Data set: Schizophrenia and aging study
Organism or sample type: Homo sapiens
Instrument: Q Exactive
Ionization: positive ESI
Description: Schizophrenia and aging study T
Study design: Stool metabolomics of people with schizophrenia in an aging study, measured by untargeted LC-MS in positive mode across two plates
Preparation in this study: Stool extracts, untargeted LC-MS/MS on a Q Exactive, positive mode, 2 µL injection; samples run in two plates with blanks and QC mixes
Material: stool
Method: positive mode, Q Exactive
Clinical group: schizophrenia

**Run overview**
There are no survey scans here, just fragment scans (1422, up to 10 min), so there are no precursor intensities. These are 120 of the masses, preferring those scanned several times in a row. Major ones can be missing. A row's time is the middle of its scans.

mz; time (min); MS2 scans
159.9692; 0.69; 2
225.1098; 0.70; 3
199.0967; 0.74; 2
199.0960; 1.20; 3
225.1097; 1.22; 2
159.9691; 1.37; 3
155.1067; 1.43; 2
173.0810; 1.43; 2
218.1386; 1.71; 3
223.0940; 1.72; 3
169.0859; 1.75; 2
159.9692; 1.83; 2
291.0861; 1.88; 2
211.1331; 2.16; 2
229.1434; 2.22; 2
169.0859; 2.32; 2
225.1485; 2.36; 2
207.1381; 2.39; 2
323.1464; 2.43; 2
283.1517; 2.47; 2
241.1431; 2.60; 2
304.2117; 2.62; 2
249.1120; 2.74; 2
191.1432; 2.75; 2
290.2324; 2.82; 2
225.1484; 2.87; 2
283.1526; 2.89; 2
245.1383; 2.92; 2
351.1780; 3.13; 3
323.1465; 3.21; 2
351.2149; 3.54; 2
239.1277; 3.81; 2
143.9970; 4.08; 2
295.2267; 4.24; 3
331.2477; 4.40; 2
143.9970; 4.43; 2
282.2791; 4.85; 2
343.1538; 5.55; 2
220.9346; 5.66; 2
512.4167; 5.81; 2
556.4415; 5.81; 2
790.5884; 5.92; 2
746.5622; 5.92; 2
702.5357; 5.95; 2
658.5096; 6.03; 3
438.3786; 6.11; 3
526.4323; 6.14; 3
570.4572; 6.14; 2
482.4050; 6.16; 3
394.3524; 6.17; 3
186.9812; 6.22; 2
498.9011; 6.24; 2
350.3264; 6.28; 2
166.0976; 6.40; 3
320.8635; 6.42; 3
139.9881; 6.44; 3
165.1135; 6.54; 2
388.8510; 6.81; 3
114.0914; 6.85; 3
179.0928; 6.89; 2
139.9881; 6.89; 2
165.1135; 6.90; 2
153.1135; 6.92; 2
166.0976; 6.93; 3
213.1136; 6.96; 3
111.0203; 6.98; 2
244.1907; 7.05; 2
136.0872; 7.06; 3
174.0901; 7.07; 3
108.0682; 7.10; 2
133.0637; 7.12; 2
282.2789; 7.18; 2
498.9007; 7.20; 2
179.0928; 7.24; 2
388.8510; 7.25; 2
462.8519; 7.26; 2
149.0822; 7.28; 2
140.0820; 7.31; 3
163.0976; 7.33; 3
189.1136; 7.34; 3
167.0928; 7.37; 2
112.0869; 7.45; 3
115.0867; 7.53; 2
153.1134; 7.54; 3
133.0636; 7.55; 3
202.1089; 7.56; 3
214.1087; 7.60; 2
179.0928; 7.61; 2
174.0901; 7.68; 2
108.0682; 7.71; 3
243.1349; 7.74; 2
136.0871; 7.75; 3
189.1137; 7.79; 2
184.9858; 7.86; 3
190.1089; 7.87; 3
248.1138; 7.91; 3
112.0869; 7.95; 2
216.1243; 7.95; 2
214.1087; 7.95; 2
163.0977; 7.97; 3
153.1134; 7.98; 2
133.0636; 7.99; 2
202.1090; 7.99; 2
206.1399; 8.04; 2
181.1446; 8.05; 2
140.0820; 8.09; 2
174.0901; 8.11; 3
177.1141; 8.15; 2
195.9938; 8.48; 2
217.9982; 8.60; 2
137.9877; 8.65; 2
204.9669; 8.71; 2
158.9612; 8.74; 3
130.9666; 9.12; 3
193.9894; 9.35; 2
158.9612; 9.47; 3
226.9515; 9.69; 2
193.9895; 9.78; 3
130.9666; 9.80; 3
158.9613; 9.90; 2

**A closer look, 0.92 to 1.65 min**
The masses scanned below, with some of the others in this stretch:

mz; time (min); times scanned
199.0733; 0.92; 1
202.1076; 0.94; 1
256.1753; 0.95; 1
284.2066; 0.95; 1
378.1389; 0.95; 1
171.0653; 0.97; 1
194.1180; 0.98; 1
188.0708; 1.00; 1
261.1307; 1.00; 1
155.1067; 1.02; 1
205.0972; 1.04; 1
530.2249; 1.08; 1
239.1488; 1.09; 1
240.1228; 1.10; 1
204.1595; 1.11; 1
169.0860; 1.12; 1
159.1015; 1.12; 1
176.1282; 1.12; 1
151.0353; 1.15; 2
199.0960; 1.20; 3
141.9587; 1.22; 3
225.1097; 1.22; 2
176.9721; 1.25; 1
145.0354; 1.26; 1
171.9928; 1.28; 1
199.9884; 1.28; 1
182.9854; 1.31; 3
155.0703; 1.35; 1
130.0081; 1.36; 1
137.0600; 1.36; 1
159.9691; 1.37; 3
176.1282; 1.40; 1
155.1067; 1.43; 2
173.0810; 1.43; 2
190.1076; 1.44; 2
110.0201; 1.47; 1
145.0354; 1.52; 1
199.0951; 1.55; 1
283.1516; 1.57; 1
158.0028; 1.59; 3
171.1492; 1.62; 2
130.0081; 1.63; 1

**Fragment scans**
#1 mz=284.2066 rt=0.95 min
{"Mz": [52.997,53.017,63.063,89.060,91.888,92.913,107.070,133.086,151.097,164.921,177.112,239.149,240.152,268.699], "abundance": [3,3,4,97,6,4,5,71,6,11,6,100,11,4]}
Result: Tentatively 3,6,9,12,15-Pentaoxaheptadecan-1-ol, CCOCCOCCOCCOCCOCCO (C12H26O6, [M+NH4]+). Estimated probability 0.54. Class: Organooxygen compounds.
Assigned peaks: m/z 89.060 C4H9O2+ | m/z 107.070 C4H11O3+ | m/z 133.086 C6H13O3+ | m/z 151.097 C6H15O4+ | m/z 239.149 C10H23O6+
Structure candidates for C12H26O6 [M+NH4]+, most likely first: 3,6,9,12,15-Pentaoxaheptadecan-1-ol, CCOCCOCCOCCOCCOCCO (54%) | other (46%)

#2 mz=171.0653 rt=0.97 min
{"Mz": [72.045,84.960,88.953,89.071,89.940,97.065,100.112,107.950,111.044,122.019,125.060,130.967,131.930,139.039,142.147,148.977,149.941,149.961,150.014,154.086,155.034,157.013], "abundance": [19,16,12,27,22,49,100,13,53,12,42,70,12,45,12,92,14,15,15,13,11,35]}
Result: Likely formula C8H10O4 ([M+H]+, ion C8H11O4+). Much of the strong signal is not assigned to this ion.

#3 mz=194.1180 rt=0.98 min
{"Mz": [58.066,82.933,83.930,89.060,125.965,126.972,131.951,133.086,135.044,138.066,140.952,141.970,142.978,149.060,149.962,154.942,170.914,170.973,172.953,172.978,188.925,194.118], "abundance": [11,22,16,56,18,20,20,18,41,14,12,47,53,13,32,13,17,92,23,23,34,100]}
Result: Best ion formula, uncertain: C11H16NO2+. A better scan would help confirm this. Much of the strong signal is not assigned to this ion.

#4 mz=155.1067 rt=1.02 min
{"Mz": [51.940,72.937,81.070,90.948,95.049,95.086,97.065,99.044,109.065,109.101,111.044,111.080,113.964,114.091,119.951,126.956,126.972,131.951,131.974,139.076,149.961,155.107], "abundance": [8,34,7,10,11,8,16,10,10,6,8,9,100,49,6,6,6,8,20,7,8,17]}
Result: Likely formula C9H14O2 ([M+H]+, ion C9H15O2+). Much of the strong signal is not assigned to this ion.

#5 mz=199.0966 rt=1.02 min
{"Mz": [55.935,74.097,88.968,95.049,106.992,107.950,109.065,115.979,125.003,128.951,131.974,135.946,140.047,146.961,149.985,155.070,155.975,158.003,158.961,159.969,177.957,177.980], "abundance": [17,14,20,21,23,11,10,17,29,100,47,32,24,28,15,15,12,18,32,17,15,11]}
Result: Best ion formula, uncertain: C10H15O4+. A better scan would help confirm this. Much of the strong signal is not assigned to this ion.

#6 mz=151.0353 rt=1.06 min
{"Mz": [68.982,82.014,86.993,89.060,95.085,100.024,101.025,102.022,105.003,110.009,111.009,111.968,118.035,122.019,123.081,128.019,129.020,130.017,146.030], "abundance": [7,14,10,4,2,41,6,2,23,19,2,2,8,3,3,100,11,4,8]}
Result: Reads as magnesium adduct ion (MgC5H7N2O2+). Estimated probability 0.79.

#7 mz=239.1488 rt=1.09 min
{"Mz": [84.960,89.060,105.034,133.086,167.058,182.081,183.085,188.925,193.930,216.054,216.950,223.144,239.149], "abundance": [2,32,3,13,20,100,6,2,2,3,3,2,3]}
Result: The ion is C10H23O6+. A better scan would help confirm this. Much of the strong signal is not assigned to this ion.

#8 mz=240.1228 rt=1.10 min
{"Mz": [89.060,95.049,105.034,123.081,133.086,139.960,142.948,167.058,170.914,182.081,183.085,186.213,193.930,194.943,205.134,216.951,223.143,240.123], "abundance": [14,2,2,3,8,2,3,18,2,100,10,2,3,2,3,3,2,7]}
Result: Likely formula C12H17NO4 ([M+H]+, ion C12H18NO4+). Estimated probability 0.85.
Assigned peaks: m/z 89.060 C4H9O2+ | m/z 133.086 C6H13O3+ | m/z 167.058 C8H9NO3+• | m/z 182.081 C9H12NO3+ | m/z 240.123 C12H18NO4+ precursor

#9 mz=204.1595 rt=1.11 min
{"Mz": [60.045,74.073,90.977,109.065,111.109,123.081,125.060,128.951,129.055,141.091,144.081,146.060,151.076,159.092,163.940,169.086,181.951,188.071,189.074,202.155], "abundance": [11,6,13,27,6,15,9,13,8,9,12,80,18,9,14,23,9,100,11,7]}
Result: The ion is C10H22NO3+. A better scan would help confirm this. Much of the strong signal is not assigned to this ion.

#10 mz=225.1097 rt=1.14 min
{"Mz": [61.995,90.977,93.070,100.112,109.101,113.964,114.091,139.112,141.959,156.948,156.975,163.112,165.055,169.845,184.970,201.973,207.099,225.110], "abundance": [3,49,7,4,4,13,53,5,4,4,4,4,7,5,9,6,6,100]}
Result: Best ion formula, uncertain: C10H18NaO4+. A better scan would help confirm this.

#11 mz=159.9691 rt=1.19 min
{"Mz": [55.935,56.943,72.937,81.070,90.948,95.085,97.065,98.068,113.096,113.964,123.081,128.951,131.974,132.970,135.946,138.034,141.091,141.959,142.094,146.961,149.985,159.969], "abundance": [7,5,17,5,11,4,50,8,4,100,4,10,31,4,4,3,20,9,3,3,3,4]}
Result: Likely inorganic or metal-containing ion. Estimated probability 0.80.

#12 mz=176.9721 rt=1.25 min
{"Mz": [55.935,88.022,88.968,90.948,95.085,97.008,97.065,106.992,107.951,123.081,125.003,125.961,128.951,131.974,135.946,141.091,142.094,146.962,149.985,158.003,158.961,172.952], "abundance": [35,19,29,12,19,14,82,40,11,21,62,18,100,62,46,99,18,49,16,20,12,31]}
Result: Likely inorganic or metal-containing ion. Estimated probability 0.80.

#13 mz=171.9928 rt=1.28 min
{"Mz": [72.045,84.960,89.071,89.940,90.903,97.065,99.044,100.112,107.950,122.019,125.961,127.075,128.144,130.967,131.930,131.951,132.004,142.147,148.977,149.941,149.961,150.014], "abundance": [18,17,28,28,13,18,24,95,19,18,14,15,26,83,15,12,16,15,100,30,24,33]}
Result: Likely inorganic or metal-containing ion. Estimated probability 0.80.

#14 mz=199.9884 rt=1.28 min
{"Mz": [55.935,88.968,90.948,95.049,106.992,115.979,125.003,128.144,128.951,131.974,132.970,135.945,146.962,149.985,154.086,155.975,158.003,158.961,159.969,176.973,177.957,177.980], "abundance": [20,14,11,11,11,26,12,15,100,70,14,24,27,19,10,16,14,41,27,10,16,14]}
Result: Likely inorganic or metal-containing ion. Estimated probability 0.80.

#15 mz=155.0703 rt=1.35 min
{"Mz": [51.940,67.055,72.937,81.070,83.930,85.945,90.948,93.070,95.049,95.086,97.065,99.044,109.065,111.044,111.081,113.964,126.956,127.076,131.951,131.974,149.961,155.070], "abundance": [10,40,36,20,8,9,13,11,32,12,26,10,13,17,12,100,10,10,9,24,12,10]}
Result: The ion is C8H11O3+.

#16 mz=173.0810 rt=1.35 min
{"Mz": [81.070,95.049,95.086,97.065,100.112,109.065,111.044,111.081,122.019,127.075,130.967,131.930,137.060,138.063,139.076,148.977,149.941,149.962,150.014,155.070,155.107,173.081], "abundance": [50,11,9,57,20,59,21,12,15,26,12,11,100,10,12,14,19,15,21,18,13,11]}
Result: Likely formula C8H12O4 ([M+H]+, ion C8H13O4+). Estimated probability 0.81.
Assigned peaks: m/z 81.070 C6H9+ | m/z 95.049 C6H7O+ | m/z 95.086 C7H11+ | m/z 97.065 C6H9O+ | m/z 109.065 C7H9O+ | m/z 111.044 C6H7O2+ | m/z 111.081 C7H11O+ | m/z 127.075 C7H11O2+ | m/z 137.060 C8H9O2+ | m/z 155.070 C8H11O3+ | m/z 173.081 C8H13O4+ precursor

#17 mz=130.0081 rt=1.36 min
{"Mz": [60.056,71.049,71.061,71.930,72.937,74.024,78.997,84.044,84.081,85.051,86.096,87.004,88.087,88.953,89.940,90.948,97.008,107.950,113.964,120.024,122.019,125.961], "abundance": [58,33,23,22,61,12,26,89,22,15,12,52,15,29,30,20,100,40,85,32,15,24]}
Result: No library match. No formula scored well.

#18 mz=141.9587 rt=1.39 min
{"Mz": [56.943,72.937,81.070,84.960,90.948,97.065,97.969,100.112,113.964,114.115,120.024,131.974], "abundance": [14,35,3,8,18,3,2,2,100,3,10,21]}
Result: Likely inorganic or metal-containing ion. Estimated probability 0.80.

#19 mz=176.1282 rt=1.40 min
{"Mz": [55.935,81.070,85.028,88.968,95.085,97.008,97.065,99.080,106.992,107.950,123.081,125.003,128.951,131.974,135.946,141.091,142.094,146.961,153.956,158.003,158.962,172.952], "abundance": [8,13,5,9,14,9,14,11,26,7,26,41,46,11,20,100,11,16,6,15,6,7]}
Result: Likely formula C8H14O3 ([M+NH4]+, ion C8H18NO3+). Much of the strong signal is not assigned to this ion.

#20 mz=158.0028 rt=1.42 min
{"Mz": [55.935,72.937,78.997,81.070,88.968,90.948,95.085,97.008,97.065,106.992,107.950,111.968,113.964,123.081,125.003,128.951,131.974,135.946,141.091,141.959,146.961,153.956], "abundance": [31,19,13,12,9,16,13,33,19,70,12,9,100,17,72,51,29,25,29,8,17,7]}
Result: Reads as iron adduct ion (FeC5H10O2+). Estimated probability 0.97.

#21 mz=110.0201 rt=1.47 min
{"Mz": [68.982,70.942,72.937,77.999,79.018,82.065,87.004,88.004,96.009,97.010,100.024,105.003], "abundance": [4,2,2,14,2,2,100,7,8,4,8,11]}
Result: Likely inorganic or metal-containing ion. A better scan would help confirm this. Estimated probability 0.89.

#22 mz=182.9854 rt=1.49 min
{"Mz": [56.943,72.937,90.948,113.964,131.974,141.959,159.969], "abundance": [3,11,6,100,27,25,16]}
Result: Likely inorganic or metal-containing ion. Estimated probability 0.80.

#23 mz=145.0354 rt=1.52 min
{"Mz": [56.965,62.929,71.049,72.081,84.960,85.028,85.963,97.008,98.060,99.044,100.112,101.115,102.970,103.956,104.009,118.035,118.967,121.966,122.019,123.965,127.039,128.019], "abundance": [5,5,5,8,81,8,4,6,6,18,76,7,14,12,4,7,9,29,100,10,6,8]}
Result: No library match. No formula scored well. Small ions: 99.044 C5H7O2+, 85.028 C4H5O2+.

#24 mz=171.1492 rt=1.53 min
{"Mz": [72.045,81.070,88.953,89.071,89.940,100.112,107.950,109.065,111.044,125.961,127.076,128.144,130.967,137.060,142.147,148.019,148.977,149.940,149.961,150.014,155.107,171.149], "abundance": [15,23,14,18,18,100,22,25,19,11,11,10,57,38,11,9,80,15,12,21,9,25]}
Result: Best ion formula, uncertain: C9H19N2O+. Much of the strong signal is not assigned to this ion.

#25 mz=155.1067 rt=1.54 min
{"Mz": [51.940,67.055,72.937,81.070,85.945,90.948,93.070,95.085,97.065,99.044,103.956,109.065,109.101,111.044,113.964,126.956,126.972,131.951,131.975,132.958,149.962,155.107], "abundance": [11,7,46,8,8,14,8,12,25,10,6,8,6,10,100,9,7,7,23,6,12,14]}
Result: Likely formula C9H14O2 ([M+H]+, ion C9H15O2+). Much of the strong signal is not assigned to this ion.

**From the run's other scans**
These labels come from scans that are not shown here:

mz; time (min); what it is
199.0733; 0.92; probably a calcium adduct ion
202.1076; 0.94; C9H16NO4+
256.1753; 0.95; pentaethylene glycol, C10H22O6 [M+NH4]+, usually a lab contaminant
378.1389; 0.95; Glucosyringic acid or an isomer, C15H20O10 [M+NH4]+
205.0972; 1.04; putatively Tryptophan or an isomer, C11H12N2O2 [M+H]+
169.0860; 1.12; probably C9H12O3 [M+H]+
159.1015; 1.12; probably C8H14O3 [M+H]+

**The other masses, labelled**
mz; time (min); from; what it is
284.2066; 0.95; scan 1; tentatively 3,6,9,12,15-Pentaoxaheptadecan-1-ol, C12H26O6 [M+NH4]+, usually a lab contaminant
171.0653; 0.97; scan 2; probably C8H10O4 [M+H]+ (the spectrum may be mixed)
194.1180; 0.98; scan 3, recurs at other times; tentatively C11H16NO2+ (the spectrum may be mixed) (perhaps background, or a peak's tail)
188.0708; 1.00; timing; probably [M+H-NH3]+ of the molecule that gives 205.0972 (putatively Tryptophan or an isomer)
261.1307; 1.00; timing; probably [M+Na]+ of the molecule that gives 256.1753 (pentaethylene glycol), usually a lab contaminant
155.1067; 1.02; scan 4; probably C9H14O2 [M+H]+ (the spectrum may be mixed)
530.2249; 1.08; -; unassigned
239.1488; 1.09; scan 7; probably C10H23O6+ (the spectrum may be mixed)
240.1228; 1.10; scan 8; probably C12H17NO4 [M+H]+
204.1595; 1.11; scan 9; probably C10H22NO3+ (the spectrum may be mixed)
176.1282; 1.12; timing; probably [M+NH4]+ of the molecule that gives 159.1015 (C8H14O3)
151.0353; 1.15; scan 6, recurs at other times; probably a magnesium adduct ion (perhaps background, or a peak's tail)
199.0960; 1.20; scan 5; tentatively C10H15O4+ (the spectrum may be mixed)
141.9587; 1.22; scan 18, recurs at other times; probably an inorganic or metal-containing ion (perhaps background, or a peak's tail)
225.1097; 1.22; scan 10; tentatively C10H18NaO4+
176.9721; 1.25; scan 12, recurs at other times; probably an inorganic or metal-containing ion (perhaps background, or a peak's tail)
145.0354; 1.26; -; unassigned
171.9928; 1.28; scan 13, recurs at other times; probably an inorganic or metal-containing ion (perhaps background, or a peak's tail)
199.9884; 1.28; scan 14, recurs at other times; probably an inorganic or metal-containing ion (perhaps background, or a peak's tail)
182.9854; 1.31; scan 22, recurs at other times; probably an inorganic or metal-containing ion (perhaps background, or a peak's tail)
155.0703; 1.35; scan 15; probably C8H11O3+
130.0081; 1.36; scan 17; unassigned
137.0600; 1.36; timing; probably [M+H-2H2O]+ of the molecule that gives 173.0810 (C8H12O4)
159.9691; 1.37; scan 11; probably an inorganic or metal-containing ion
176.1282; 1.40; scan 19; probably C8H14O3 [M+NH4]+ (the spectrum may be mixed)
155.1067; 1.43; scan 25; probably C9H14O2 [M+H]+ (the spectrum may be mixed)
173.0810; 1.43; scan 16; probably C8H12O4 [M+H]+
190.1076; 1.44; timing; probably [M+NH4]+ of the molecule that gives 173.0810 (C8H12O4)
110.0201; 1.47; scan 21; probably an inorganic or metal-containing ion
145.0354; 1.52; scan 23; unassigned
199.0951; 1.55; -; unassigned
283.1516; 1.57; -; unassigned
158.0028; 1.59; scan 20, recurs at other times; probably an iron adduct ion (perhaps background, or a peak's tail)
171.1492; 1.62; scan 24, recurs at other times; tentatively C9H19N2O+ (the spectrum may be mixed) (perhaps background, or a peak's tail)
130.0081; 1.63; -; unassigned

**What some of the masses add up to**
- At 0.95 min, 2 masses probably come from one molecule, pentaethylene glycol (C10H22O6), usually a lab contaminant: 256.1753 [M+NH4]+ and 261.1307 [M+Na]+.
- At 1.04 min, 2 masses probably come from one molecule, putatively Tryptophan or an isomer (C11H12N2O2): 205.0972 [M+H]+ and 188.0708 [M+H-NH3]+.
- At 1.12 min, 2 masses probably come from one molecule, C8H14O3: 159.1015 [M+H]+ and 176.1282 [M+NH4]+.
- At 1.43 min, 3 masses probably come from one molecule, C8H12O4: 173.0810 [M+H]+, 190.1076 [M+NH4]+ and 137.0600 [M+H-2H2O]+.